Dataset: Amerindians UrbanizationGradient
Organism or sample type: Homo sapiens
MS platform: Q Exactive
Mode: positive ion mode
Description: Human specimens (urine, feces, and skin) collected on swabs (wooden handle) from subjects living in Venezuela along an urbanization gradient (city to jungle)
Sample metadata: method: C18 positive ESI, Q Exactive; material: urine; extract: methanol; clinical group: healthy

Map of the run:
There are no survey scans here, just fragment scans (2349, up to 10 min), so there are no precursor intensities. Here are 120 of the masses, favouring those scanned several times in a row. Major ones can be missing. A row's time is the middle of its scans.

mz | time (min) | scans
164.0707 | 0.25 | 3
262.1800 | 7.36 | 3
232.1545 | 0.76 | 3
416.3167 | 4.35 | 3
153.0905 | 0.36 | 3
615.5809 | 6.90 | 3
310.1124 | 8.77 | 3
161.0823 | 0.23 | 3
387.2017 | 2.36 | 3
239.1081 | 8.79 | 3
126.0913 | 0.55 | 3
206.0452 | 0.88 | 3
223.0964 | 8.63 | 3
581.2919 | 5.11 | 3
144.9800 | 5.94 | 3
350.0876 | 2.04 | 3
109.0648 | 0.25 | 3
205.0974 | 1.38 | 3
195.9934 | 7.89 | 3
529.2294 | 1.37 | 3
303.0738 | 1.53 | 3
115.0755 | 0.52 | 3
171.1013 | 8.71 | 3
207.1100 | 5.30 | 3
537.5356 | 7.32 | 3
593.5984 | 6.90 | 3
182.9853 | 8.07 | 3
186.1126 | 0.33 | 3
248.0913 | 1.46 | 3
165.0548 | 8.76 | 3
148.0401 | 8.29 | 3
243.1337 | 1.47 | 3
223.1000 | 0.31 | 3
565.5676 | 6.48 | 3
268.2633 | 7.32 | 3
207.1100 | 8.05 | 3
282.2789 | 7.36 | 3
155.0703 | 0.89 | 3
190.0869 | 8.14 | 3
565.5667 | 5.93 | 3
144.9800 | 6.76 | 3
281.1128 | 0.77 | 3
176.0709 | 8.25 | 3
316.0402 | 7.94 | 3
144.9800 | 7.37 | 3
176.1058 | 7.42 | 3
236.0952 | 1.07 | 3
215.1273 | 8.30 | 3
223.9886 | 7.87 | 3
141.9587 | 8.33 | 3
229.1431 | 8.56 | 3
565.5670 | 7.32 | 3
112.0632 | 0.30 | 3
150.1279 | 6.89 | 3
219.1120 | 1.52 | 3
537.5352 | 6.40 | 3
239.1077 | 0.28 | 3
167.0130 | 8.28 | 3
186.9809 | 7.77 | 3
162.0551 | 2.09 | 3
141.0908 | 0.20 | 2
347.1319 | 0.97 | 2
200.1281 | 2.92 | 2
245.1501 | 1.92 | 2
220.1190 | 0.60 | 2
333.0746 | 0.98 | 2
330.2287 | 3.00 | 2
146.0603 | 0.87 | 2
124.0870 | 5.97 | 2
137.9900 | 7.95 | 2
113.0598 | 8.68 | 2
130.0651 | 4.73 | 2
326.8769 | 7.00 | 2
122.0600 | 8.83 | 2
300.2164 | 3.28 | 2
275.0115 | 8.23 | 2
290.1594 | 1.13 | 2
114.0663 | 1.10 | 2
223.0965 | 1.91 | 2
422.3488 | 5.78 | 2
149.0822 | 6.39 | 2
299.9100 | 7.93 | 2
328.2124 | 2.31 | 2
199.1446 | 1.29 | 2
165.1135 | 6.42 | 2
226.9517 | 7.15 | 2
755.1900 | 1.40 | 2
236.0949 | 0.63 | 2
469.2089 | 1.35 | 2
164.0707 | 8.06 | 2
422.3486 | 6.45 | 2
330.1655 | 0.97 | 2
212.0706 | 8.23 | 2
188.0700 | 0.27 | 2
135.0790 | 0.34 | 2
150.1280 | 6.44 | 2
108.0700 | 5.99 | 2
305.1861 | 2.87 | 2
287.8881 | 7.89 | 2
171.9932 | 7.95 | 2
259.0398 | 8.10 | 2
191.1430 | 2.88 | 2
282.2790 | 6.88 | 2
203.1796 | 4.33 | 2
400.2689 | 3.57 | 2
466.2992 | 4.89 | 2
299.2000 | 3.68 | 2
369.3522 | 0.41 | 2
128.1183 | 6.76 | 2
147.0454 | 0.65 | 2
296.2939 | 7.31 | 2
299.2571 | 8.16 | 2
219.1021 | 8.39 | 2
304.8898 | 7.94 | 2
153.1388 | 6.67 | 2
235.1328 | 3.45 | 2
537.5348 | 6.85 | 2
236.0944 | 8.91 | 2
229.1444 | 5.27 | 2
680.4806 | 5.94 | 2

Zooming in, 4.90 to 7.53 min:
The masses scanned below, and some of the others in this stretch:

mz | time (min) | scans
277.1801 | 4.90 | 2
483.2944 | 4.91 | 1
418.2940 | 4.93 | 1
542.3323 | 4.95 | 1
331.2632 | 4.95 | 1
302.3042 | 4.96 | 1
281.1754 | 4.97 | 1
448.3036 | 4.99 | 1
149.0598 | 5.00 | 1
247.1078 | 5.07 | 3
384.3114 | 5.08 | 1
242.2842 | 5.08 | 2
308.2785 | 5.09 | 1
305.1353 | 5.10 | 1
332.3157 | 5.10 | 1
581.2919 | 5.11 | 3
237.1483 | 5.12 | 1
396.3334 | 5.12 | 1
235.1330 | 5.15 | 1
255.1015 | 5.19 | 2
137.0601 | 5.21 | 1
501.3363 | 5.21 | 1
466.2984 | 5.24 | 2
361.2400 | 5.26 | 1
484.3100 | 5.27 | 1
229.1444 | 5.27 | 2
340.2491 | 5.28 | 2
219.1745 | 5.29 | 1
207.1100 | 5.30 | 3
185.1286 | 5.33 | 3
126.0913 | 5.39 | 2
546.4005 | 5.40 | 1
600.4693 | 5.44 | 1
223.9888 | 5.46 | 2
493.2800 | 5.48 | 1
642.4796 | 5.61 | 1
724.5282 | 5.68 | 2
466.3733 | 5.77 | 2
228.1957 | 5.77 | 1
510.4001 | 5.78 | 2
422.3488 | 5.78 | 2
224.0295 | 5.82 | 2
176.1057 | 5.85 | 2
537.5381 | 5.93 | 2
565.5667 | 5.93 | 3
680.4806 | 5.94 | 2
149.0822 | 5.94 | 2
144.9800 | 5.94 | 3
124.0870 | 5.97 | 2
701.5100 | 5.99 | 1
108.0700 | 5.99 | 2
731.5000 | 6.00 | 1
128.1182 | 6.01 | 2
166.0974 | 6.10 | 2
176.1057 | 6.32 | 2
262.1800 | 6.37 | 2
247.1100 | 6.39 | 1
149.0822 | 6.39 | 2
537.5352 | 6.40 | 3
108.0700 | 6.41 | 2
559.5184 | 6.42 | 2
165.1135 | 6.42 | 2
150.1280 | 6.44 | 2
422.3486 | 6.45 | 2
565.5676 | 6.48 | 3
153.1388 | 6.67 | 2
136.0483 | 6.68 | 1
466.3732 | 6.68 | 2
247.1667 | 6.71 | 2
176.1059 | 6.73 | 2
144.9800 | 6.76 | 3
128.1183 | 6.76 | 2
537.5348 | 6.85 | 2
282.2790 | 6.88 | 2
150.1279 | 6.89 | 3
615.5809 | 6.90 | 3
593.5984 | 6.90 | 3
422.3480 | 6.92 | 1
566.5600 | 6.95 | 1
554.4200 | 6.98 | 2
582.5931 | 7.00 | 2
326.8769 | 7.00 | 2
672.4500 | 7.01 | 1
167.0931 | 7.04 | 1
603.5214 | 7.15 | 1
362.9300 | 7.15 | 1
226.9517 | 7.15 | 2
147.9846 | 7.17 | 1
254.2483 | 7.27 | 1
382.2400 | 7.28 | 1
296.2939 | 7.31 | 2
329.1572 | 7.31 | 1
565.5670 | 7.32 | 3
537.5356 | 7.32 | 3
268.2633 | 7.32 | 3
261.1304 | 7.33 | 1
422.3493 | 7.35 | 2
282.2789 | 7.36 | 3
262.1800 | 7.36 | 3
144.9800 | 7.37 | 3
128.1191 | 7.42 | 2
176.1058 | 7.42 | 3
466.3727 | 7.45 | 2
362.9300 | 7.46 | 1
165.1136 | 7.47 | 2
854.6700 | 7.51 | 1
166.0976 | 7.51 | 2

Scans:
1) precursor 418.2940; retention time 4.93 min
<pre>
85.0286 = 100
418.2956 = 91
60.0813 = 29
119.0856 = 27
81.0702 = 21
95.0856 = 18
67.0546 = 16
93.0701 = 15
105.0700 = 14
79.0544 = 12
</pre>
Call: Tentatively the lipid CAR 18:5 (C25H39NO4, [M+H]+).
Annotated peaks: 60.0813 = C3H10N+; 67.0546 = C5H7+; 79.0544 = C6H7+; 81.0702 = C6H9+; 85.0286 = C4H5O2+; 93.0701 = C7H9+; 95.0856 = C7H11+; 105.0700 = C8H9+; 119.0856 = C9H11+; 418.2956 = C25H40NO4+ precursor

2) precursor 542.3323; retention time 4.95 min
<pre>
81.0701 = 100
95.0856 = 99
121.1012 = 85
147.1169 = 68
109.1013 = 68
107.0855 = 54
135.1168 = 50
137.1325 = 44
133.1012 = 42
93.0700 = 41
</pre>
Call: Formula candidates: C28H48NO9+ 0.79. Assuming C28H48NO9+: assigned ions: 147.1169 C11H15+, 137.1325 C10H17+, 135.1168 C10H15+, 133.1012 C10H13+, 121.1012 C9H13+, 109.1013 C8H13+, 107.0855 C8H11+, 95.0856 C7H11+, 93.0700 C7H9+, 81.0701 C6H9+.

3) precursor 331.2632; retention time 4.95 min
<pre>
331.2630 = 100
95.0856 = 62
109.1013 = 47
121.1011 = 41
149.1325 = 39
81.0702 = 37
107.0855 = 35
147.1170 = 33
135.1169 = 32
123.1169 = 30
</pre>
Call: Tentatively the lipid FA 22:4;O (C22H36O3, [M+H-H2O]+).
Annotated peaks: 81.0702 = C6H9+; 95.0856 = C7H11+; 107.0855 = C8H11+; 109.1013 = C8H13+; 121.1011 = C9H13+; 123.1169 = C9H15+; 135.1169 = C10H15+; 147.1170 = C11H15+; 149.1325 = C11H17+; 331.2630 = C22H35O2+ precursor

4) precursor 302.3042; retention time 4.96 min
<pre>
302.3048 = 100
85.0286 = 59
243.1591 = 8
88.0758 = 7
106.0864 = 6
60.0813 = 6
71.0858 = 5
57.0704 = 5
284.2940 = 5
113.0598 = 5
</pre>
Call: C18H40NO2+; most likely C18H36O2 as [M+NH4]+. No structure assigned.

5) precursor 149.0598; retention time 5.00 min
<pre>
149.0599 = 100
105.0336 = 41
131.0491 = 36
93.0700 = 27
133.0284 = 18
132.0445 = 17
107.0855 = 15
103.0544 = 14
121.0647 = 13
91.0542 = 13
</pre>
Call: Composition C9H9O2+; not identified further.
Annotated peaks: 91.0542 = C7H7+; 93.0700 = C7H9+; 103.0544 = C8H7+; 105.0336 = C7H5O+; 121.0647 = C8H9O+; 131.0491 = C9H7O+; 133.0284 = C8H5O2+; 149.0599 = C9H9O2+ precursor

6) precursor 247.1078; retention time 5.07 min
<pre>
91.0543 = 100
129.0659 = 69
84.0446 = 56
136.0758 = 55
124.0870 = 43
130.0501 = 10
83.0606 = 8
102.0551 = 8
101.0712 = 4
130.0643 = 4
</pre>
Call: Neutral formula C13H14N2O3 ([M+H]+); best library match Antineoplaston A10, SMILES O=C1CCC(NC(=O)Cc2ccccc2)C(=O)N1. Belongs to Organic acids and derivatives > Carboxylic acids and derivatives.
Annotated peaks: 83.0606 = C4H7N2+; 84.0446 = C4H6NO+; 91.0543 = C7H7+ benzyl/tropylium; 101.0712 = C4H9N2O+; 129.0659 = C5H9N2O2+ (*NC1CCC(=O)NC1=O); 136.0758 = C8H10NO+ (*NC(=O)Cc1ccccc1)

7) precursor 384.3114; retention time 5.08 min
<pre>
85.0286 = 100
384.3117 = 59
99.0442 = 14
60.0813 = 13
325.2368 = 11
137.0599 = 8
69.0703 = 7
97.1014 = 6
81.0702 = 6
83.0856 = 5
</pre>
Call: Lipid: CAR 15:1 (C22H41NO4, [M+H]+). The chain is known only by its carbons and double bonds.
Annotated peaks: 60.0813 = C3H10N+; 69.0703 = C5H9+; 81.0702 = C6H9+; 83.0856 = C6H11+; 85.0286 = C4H5O2+; 97.1014 = C7H13+; 99.0442 = C5H7O2+; 137.0599 = C8H9O2+; 325.2368 = C19H33O4+; 384.3117 = C22H42NO4+ precursor

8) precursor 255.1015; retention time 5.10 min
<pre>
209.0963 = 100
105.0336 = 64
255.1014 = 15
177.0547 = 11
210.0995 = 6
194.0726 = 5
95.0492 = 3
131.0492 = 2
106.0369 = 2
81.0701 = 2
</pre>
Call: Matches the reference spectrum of Ketoprofen. Formula C16H14O3, ion [M+H]+, structure c1ccccc1C(=O)c1cccc(C(C)C(=O)O)c1. Belongs to Benzenoids / Benzene and substituted derivatives.
Annotated peaks: 105.0336 = C7H5O+ benzoyl; 131.0492 = C9H7O+; 177.0547 = C10H9O3+ (*C(=O)c1cccc(C(C)C(=O)O)c1); 209.0963 = C15H13O+; 255.1014 = C16H15O3+ precursor

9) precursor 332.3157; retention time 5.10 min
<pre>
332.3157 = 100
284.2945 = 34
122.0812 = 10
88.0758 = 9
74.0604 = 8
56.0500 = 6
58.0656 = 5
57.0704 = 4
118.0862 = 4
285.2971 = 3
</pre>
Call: Composition C19H42NO3+; not identified further. Likely class: Organonitrogen compounds.
Annotated peaks: 56.0500 = C3H6N+; 57.0704 = C4H9+; 58.0656 = C3H8N+; 74.0604 = C3H8NO+; 88.0758 = C4H10NO+; 118.0862 = C5H12NO2+; 122.0812 = C4H12NO3+; 284.2945 = C18H38NO+; 332.3157 = C19H42NO3+ precursor

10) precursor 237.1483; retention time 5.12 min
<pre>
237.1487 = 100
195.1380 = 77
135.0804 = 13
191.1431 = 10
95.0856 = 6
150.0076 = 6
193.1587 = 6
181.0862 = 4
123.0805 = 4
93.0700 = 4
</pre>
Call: Composition C14H21O3+; not identified further.
Annotated peaks: 93.0700 = C7H9+; 95.0856 = C7H11+; 123.0805 = C8H11O+; 135.0804 = C9H11O+; 181.0862 = C10H13O3+; 191.1431 = C13H19O+; 193.1587 = C13H21O+; 195.1380 = C12H19O2+; 237.1487 = C14H21O3+ precursor

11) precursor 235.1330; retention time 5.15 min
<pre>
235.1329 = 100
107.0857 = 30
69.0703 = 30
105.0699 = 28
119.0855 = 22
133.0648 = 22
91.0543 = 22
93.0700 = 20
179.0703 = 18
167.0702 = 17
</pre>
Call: Composition C14H19O3+; not identified further.
Candidates for C14H18O3 [M+H]+, with the chance of each: 0.13 CC(C)=CCCC1=CCC2C(=O)OC(=O)C2C1; 0.05 CC(C)=CC1CC(C)=C(C)C2C(=O)OC(=O)C12; 0.05 CC(C)=CCC1C(C)=CCC2C(=O)OC(=O)C21; 0.77 none of these
Annotated peaks: 69.0703 = C5H9+; 91.0543 = C7H7+; 93.0700 = C7H9+; 105.0699 = C8H9+; 107.0857 = C8H11+; 119.0855 = C9H11+; 133.0648 = C9H9O+; 167.0702 = C9H11O3+; 179.0703 = C10H11O3+; 235.1329 = C14H19O3+ precursor

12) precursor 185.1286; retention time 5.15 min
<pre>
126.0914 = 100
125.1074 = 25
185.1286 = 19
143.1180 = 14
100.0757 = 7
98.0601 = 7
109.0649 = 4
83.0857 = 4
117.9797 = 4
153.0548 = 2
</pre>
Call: Composition C9H17N2O2+; not identified further.
Annotated peaks: 98.0601 = C5H8NO+; 100.0757 = C5H10NO+; 109.0649 = C7H9O+; 125.1074 = C7H13N2+; 126.0914 = C7H12NO+; 143.1180 = C7H15N2O+; 185.1286 = C9H17N2O2+ precursor

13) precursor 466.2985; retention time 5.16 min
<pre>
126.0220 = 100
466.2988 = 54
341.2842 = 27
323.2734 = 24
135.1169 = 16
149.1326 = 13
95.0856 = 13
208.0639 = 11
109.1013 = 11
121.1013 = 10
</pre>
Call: Composition C26H44NO4S+; not identified further. Likely class: Steroids and steroid derivatives.
Annotated peaks: 95.0856 = C7H11+; 109.1013 = C8H13+; 121.1013 = C9H13+; 126.0220 = C2H8NO3S+; 135.1169 = C10H15+; 149.1326 = C11H17+; 208.0639 = C7H14NO4S+; 323.2734 = C24H35+; 341.2842 = C24H37O+; 466.2988 = C26H44NO4S+ precursor

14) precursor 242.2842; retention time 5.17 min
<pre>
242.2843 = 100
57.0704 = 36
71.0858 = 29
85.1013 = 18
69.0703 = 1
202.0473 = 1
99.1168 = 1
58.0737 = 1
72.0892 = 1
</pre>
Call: Composition C16H36N+; not identified further. Likely class: Organonitrogen compounds.
Annotated peaks: 57.0704 = C4H9+; 71.0858 = C5H11+; 85.1013 = C6H13+; 242.2843 = C16H36N+ precursor

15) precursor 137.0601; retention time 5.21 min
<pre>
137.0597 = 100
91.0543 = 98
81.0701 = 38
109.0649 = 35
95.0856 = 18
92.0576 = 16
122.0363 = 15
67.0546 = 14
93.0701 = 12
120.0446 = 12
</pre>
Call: C8H9O2+; most likely C8H8O2 as [M+H]+. No structure assigned.
Candidates for C8H8O2 [M+H]+, with the chance of each: 0.05 4-ethylcyclohexa-3,5-diene-1,2-dione, CCC1=CC(=O)C(=O)C=C1; 0.05 3-ethylcyclohexa-3,5-diene-1,2-dione, CCC1=CC=CC(=O)C1=O; 0.04 2,6-Dimethylbenzoquinone, CC1=CC(=O)C=C(C)C1=O; 0.86 none of these
Annotated peaks: 67.0546 = C5H7+; 81.0701 = C6H9+; 91.0543 = C7H7+; 93.0701 = C7H9+; 109.0649 = C7H9O+; 122.0363 = C7H6O2+•; 137.0597 = C8H9O2+ precursor

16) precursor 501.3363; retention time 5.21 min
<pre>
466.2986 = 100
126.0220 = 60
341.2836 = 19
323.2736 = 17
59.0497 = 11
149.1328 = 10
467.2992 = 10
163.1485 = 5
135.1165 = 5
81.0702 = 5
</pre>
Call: [M+NH4]+ of C26H45NO5S: Taurolithocholic acid, CC(CCC(=O)NCCS(=O)(=O)O)C1CCC2C3CCC4CC(O)CCC4(C)C3CCC12C, or an isomer much like it. Likely class: Steroids and steroid derivatives.
Candidates for C26H45NO5S [M+NH4]+, with the chance of each: 0.41 Taurolithocholic acid, CC(CCC(=O)NCCS(=O)(=O)O)C1CCC2C3CCC4CC(O)CCC4(C)C3CCC12C; 0.03 CC(CCC(=O)NCCS(=O)(=O)O)C1CCC2C3CCC4CC(O)CCC4(C)C3CC(C)C12; 0.56 none of these
Annotated peaks: 59.0497 = C3H7O+; 81.0702 = C6H9+; 126.0220 = C2H8NO3S+; 135.1165 = C10H15+; 149.1328 = C11H17+; 163.1485 = C12H19+; 323.2736 = C24H35+; 341.2836 = C24H37O+; 466.2986 = C26H44NO4S+

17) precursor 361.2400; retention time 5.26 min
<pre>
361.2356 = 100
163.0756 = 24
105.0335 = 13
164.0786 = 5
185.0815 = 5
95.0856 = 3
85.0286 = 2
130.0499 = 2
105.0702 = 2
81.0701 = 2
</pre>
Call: Formula candidates: C19H37O4S+ 0.14. Small ions: 130.0499 C5H8NO3+, 105.0702 C8H9+, 95.0856 C7H11+, 85.0286 C4H5O2+, 81.0701 C6H9+.

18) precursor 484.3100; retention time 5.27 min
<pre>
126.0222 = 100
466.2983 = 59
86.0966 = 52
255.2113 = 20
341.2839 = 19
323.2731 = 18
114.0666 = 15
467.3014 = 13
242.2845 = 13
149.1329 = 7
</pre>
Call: Appears at about the same time as scan 16, and the two masses fit one molecule, C26H45NO5S, as [M+NH4]+ there and [M+H]+ here. [M+H]+ of C26H45NO5S. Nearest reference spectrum Taurolithocholic acid, CC(CCC(=O)NCCS(=O)(=O)O)C1CCC2C3CCC4CC(O)CCC4(C)C3CCC12C; the fit is partial, so an isomer is as likely. Belongs to Steroids and steroid derivatives.
Annotated peaks: 126.0222 = C2H8NO3S+; 149.1329 = C11H17+; 323.2731 = C24H35+; 341.2839 = C24H37O+; 466.2983 = C26H44NO4S+

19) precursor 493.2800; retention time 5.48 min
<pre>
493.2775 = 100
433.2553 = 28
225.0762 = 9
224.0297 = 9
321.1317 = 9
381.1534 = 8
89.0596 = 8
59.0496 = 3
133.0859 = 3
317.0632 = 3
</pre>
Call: C25H42NaO8+; most likely C25H42O8 as [M+Na]+. No structure assigned.
Annotated peaks: 59.0496 = C3H7O+; 89.0596 = C4H9O2+; 133.0859 = C6H13O3+; 224.0297 = C8H9NaO6+•; 225.0762 = C11H13O5+; 321.1317 = C15H22NaO6+; 381.1534 = C17H26NaO8+; 433.2553 = C23H38NaO6+; 493.2775 = C25H42NaO8+ precursor

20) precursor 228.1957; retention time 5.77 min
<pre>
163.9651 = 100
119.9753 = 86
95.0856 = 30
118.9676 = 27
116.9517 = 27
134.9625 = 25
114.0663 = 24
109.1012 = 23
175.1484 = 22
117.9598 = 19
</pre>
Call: Composition C13H26NO2+; not identified further. This scan alone may not settle the call. Much of the strong signal is not assigned to this ion.

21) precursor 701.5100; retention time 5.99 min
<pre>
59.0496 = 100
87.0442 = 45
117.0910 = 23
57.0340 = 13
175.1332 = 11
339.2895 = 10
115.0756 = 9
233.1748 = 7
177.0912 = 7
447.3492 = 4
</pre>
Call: Formula candidates: C39H74O8P+ 0.61; C41H69N2O7+ 0.34. The first would be C39H73O8P as [M+H]+. Assuming C39H74O8P+: assigned ions: 339.2895 C21H39O3+, 233.1748 C12H25O4+, 177.0912 C11H13O2+, 175.1332 C9H19O3+, 117.0910 C6H13O2+, 115.0756 C6H11O2+, 87.0442 C4H7O2+, 59.0496 C3H7O+, 57.0340 C3H5O+.

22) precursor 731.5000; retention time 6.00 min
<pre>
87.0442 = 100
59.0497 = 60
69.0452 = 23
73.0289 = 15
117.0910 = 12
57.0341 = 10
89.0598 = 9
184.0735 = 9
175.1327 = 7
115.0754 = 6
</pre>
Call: Tentative composition C41H73NaO7P+. This ion alone may not settle the call.
Annotated peaks: 57.0341 = C3H5O+; 59.0497 = C3H7O+; 73.0289 = C3H5O2+; 87.0442 = C4H7O2+; 115.0754 = C6H11O2+; 117.0910 = C6H13O2+; 175.1327 = C9H19O3+

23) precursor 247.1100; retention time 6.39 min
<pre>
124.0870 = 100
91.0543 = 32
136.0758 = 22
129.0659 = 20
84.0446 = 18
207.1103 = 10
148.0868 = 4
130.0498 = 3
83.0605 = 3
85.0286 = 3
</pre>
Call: Small ions: 129.0659 C5H9N2O2+, 91.0543 C7H7+, 84.0446 C4H6NO+.

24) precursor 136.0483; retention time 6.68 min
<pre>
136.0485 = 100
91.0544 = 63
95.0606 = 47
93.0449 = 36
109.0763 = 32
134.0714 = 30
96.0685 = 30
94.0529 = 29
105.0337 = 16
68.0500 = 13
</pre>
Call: Composition C4H7N3NaO+; not identified further. This ion alone may not settle the call.

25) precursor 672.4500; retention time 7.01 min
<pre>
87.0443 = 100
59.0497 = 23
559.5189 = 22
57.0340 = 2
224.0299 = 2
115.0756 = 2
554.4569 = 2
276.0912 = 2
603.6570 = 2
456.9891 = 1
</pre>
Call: Small ions: 87.0443 C4H7O2+, 59.0497 C3H7O+.

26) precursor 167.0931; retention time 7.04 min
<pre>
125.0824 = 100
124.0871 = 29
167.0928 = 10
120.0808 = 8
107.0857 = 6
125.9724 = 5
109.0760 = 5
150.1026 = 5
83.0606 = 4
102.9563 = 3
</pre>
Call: Tentative composition C7H11N4O+.
Candidates for C7H10N4O [M+H]+, with the chance of each: 0.13 CC(=O)Nc1nc(C)nc(C)n1 (in silico); 0.03 CC(=O)Nc1ncc(C)c(N)n1 (in silico); 0.84 none of these
Annotated peaks: 83.0606 = C4H7N2+; 109.0760 = C6H9N2+; 124.0871 = C6H10N3+; 125.0824 = C5H9N4+; 167.0928 = C7H11N4O+ precursor

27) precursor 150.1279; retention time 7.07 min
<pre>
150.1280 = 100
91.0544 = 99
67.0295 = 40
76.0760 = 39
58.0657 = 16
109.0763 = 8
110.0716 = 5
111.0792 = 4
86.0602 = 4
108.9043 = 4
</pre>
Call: Composition C10H16N+; not identified further. Likely class: Benzene and substituted derivatives.
Annotated peaks: 58.0657 = C3H8N+; 91.0544 = C7H7+; 150.1280 = C10H16N+ precursor

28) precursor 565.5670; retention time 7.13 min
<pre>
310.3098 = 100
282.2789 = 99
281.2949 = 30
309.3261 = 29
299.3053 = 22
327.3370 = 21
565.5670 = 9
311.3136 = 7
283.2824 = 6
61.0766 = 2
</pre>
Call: [M+H]+ of C36H72N2O2; probably N-[2-(hexadecanoylamino)ethyl]octadecanamide, CCCCCCCCCCCCCCCCCC(=O)NCCNC(=O)CCCCCCCCCCCCCCC or a near isomer. Likely class: Fatty Acyls.
Annotated peaks: 281.2949 = C18H37N2+; 282.2789 = C18H36NO+; 299.3053 = C18H39N2O+; 309.3261 = C20H41N2+; 310.3098 = C20H40NO+; 327.3370 = C20H43N2O+; 565.5670 = C36H73N2O2+ precursor

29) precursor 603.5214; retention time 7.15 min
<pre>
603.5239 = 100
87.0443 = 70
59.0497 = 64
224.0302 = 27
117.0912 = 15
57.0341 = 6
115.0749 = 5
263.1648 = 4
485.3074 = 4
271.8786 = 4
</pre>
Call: [M+K]+ of C36H72N2O2; a weak lead is N-[2-(hexadecanoylamino)ethyl]octadecanamide, CCCCCCCCCCCCCCCCCC(=O)NCCNC(=O)CCCCCCCCCCCCCCC or something close to it. This ion alone may not settle the call.
Annotated peaks: 57.0341 = C3H5O+; 59.0497 = C3H7O+; 87.0443 = C4H7O2+; 115.0749 = C6H11O2+; 117.0912 = C6H13O2+; 603.5239 = C36H72KN2O2+ precursor

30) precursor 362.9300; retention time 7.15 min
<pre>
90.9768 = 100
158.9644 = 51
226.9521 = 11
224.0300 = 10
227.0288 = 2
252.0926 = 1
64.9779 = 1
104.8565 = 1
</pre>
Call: Reads as salt cluster ion.

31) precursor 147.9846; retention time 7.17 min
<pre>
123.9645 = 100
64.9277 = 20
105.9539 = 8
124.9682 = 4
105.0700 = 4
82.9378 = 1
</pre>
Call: Reads as inorganic or metal-containing ion.

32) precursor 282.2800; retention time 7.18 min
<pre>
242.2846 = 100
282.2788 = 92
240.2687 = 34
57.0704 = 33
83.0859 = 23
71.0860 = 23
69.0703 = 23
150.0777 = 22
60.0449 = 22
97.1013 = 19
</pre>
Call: Tentative composition C18H36NO+. Possibly formed in the source.
Annotated peaks: 57.0704 = C4H9+; 60.0449 = C2H6NO+; 69.0703 = C5H9+; 71.0860 = C5H11+; 83.0859 = C6H11+; 97.1013 = C7H13+; 240.2687 = C16H34N+; 282.2788 = C18H36NO+ precursor

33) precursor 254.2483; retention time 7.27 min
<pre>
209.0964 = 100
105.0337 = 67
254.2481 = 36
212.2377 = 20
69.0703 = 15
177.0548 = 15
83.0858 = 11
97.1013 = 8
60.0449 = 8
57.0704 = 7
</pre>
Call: Composition C16H32NO+; not identified further. This scan alone may not settle the call.

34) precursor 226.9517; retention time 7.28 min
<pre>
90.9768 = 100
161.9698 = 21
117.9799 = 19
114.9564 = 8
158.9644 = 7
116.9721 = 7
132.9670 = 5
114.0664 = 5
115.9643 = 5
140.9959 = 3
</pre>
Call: Reads as salt cluster ion.

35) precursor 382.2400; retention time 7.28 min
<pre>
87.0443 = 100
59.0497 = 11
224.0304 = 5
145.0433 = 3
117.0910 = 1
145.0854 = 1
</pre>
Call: Formula candidates: C21H36NO3S+ 0.27. Small ions: 87.0443 C4H7O2+, 59.0497 C3H7O+.

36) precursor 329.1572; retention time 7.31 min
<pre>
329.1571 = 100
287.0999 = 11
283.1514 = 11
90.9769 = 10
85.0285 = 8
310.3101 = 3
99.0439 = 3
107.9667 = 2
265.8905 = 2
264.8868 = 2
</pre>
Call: Tentative composition C14H26NaO7+. This ion alone may not settle the call.

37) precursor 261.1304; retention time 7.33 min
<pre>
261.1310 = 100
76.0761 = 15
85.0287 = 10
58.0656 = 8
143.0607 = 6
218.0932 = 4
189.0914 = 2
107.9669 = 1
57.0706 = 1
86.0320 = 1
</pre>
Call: Tentative composition C10H22NaO6+. This ion alone may not settle the call.

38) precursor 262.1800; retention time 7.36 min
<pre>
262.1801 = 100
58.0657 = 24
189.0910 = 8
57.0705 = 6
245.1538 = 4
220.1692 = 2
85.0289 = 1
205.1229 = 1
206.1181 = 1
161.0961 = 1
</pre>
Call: Composition C16H24NO2+; not identified further.
Annotated peaks: 57.0705 = C4H9+; 58.0657 = C3H8N+; 85.0289 = C4H5O2+; 161.0961 = C11H13O+; 189.0910 = C12H13O2+; 205.1229 = C13H17O2+; 206.1181 = C12H16NO2+; 220.1692 = C14H22NO+; 245.1538 = C16H21O2+; 262.1801 = C16H24NO2+ precursor

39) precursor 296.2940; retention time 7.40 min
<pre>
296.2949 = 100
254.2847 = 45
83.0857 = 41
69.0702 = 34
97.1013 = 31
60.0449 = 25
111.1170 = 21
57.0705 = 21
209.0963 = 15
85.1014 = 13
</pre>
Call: Composition C19H38NO+; not identified further.
Annotated peaks: 57.0705 = C4H9+; 60.0449 = C2H6NO+; 69.0702 = C5H9+; 83.0857 = C6H11+; 85.1014 = C6H13+; 97.1013 = C7H13+; 111.1170 = C8H15+; 254.2847 = C17H36N+; 296.2949 = C19H38NO+ precursor

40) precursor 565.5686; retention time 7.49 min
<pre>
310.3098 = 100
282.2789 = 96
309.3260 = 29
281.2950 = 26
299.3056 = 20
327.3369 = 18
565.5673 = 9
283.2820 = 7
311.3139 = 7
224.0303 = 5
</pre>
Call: [M+H]+ of C36H72N2O2; probably N-[2-(hexadecanoylamino)ethyl]octadecanamide, CCCCCCCCCCCCCCCCCC(=O)NCCNC(=O)CCCCCCCCCCCCCCC or a near isomer. Likely class: Fatty Acyls.
Annotated peaks: 281.2950 = C18H37N2+; 282.2789 = C18H36NO+; 299.3056 = C18H39N2O+; 309.3260 = C20H41N2+; 310.3098 = C20H40NO+; 327.3369 = C20H43N2O+; 565.5673 = C36H73N2O2+ precursor

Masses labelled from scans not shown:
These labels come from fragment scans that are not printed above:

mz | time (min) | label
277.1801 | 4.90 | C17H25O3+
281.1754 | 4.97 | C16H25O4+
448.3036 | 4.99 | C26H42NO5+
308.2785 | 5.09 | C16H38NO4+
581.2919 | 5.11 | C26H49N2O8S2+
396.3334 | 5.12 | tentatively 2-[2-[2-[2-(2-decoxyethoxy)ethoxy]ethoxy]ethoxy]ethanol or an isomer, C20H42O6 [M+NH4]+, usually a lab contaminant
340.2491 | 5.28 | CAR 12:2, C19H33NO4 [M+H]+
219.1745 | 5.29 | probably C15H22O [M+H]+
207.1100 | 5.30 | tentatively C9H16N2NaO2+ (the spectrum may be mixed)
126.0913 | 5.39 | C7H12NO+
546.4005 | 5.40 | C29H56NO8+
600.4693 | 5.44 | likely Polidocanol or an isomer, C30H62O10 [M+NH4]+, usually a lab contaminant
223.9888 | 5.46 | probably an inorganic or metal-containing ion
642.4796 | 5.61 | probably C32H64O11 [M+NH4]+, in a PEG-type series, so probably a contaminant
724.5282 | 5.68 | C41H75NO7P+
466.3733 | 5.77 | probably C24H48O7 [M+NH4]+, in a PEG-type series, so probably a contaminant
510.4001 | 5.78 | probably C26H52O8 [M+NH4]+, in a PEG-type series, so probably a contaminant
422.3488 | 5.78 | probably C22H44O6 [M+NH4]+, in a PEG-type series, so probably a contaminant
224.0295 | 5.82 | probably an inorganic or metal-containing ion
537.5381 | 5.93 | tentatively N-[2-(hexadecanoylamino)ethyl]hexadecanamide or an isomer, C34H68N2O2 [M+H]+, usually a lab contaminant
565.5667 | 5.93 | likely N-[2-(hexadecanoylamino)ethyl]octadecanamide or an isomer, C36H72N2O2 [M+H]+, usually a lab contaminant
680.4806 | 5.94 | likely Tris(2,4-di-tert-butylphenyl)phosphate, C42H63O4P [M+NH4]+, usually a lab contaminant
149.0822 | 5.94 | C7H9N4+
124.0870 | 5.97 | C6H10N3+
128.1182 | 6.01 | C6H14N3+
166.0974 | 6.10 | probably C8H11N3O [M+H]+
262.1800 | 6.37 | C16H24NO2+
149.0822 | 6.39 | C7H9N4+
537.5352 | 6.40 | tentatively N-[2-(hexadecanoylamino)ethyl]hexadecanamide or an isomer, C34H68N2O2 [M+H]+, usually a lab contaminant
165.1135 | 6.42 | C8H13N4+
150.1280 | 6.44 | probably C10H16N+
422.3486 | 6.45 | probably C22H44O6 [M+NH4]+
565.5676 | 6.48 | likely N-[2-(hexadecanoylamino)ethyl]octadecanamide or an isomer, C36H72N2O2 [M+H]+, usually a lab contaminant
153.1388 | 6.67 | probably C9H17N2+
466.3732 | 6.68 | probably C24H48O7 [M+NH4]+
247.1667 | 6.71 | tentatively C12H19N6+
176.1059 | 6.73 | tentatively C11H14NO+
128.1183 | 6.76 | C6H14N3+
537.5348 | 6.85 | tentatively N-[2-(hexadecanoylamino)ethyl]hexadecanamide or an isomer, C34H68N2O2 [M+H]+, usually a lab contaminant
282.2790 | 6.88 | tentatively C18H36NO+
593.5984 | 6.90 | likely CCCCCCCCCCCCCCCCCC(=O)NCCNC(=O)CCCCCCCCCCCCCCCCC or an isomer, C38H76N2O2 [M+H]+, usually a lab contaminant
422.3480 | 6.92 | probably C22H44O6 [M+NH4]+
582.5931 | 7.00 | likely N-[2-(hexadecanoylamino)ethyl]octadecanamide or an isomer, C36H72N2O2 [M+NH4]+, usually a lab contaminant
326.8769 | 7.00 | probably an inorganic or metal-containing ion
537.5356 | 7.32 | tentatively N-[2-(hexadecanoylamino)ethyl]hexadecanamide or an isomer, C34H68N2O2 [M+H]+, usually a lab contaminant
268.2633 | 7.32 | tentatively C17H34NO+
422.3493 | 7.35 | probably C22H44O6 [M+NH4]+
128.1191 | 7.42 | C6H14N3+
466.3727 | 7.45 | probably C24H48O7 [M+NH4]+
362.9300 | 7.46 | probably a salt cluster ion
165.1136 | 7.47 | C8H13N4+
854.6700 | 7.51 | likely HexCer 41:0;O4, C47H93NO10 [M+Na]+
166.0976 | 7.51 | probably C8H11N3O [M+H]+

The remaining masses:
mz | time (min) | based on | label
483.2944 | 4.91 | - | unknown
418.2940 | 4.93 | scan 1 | tentatively CAR 18:5, C25H39NO4 [M+H]+
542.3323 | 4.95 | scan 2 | unknown
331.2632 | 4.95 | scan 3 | tentatively FA 22:4;O, C22H36O3 [M+H-H2O]+
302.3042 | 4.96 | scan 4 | probably C18H36O2 [M+NH4]+
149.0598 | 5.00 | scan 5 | C9H9O2+
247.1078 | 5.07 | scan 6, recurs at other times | putatively Antineoplaston A10, C13H14N2O3 [M+H]+ (perhaps background, or a peak's tail)
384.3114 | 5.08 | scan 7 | CAR 15:1, C22H41NO4 [M+H]+
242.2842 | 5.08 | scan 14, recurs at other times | C16H36N+ (perhaps background, or a peak's tail)
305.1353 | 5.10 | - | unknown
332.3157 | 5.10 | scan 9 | C19H42NO3+
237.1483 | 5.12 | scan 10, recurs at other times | C14H21O3+ (perhaps background, or a peak's tail)
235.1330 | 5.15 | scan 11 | C14H19O3+
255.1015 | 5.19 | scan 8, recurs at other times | putatively Ketoprofen, C16H14O3 [M+H]+ (perhaps background, or a peak's tail)
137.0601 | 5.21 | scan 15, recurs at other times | probably C8H8O2 [M+H]+ (perhaps background, or a peak's tail)
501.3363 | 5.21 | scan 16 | Taurolithocholic acid or an isomer, C26H45NO5S [M+NH4]+
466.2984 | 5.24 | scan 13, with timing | probably [M+H-H2O]+ of the molecule that gives 501.3363 (Taurolithocholic acid or an isomer)
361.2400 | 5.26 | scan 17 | unknown
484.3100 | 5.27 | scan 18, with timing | probably [M+H]+ of the molecule that gives 501.3363 (Taurolithocholic acid or an isomer)
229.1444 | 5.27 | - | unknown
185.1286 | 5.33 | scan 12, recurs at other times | C9H17N2O2+ (perhaps background, or a peak's tail)
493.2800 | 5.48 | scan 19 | probably C25H42O8 [M+Na]+
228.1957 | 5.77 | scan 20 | probably C13H26NO2+ (the spectrum may be mixed)
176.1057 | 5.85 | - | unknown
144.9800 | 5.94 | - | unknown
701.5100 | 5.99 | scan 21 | unknown
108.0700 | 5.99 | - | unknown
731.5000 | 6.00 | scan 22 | tentatively C41H73NaO7P+
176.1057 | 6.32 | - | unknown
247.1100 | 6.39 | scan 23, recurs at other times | unknown (perhaps background, or a peak's tail)
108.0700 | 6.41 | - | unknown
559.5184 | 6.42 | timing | probably [M+Na]+ of the molecule that gives 537.5352 (tentatively N-[2-(hexadecanoylamino)ethyl]hexadecanamide or an isomer), usually a lab contaminant
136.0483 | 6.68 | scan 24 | probably C4H7N3NaO+
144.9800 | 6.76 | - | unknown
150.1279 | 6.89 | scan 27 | C10H16N+
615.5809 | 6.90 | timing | probably [M+Na]+ of the molecule that gives 593.5984 (C38H76N2O2), usually a lab contaminant
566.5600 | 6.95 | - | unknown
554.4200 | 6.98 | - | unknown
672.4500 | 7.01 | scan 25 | unknown
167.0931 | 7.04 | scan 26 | tentatively C7H11N4O+
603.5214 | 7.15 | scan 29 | tentatively N-[2-(hexadecanoylamino)ethyl]octadecanamide or an isomer, C36H72N2O2 [M+K]+, usually a lab contaminant
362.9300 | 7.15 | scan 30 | probably a salt cluster ion
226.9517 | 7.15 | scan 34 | probably a salt cluster ion
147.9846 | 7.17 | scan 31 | probably an inorganic or metal-containing ion
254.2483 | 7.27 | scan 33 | probably C16H32NO+
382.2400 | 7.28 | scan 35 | unknown
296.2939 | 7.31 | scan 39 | C19H38NO+
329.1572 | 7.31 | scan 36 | tentatively C14H26NaO7+
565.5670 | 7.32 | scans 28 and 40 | likely N-[2-(hexadecanoylamino)ethyl]octadecanamide or an isomer, C36H72N2O2 [M+H]+, usually a lab contaminant
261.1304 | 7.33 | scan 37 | tentatively C10H22NaO6+
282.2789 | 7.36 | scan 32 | tentatively C18H36NO+
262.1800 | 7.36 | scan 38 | C16H24NO2+
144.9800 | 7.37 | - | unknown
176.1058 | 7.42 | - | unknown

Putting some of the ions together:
- At 5.21 min, 3 masses probably come from one molecule, Taurolithocholic acid or an isomer (C26H45NO5S): 501.3363 [M+NH4]+, 484.3100 [M+H]+ and 466.2984 [M+H-H2O]+.
- At 6.40 min, 2 masses probably come from one molecule, tentatively N-[2-(hexadecanoylamino)ethyl]hexadecanamide or an isomer (C34H68N2O2), usually a lab contaminant: 537.5352 [M+H]+ and 559.5184 [M+Na]+.
- At 6.90 min, 2 masses probably come from one molecule, likely CCCCCCCCCCCCCCCCCC(=O)NCCNC(=O)CCCCCCCCCCCCCCCCC or an isomer (C38H76N2O2), usually a lab contaminant: 593.5984 [M+H]+ and 615.5809 [M+Na]+.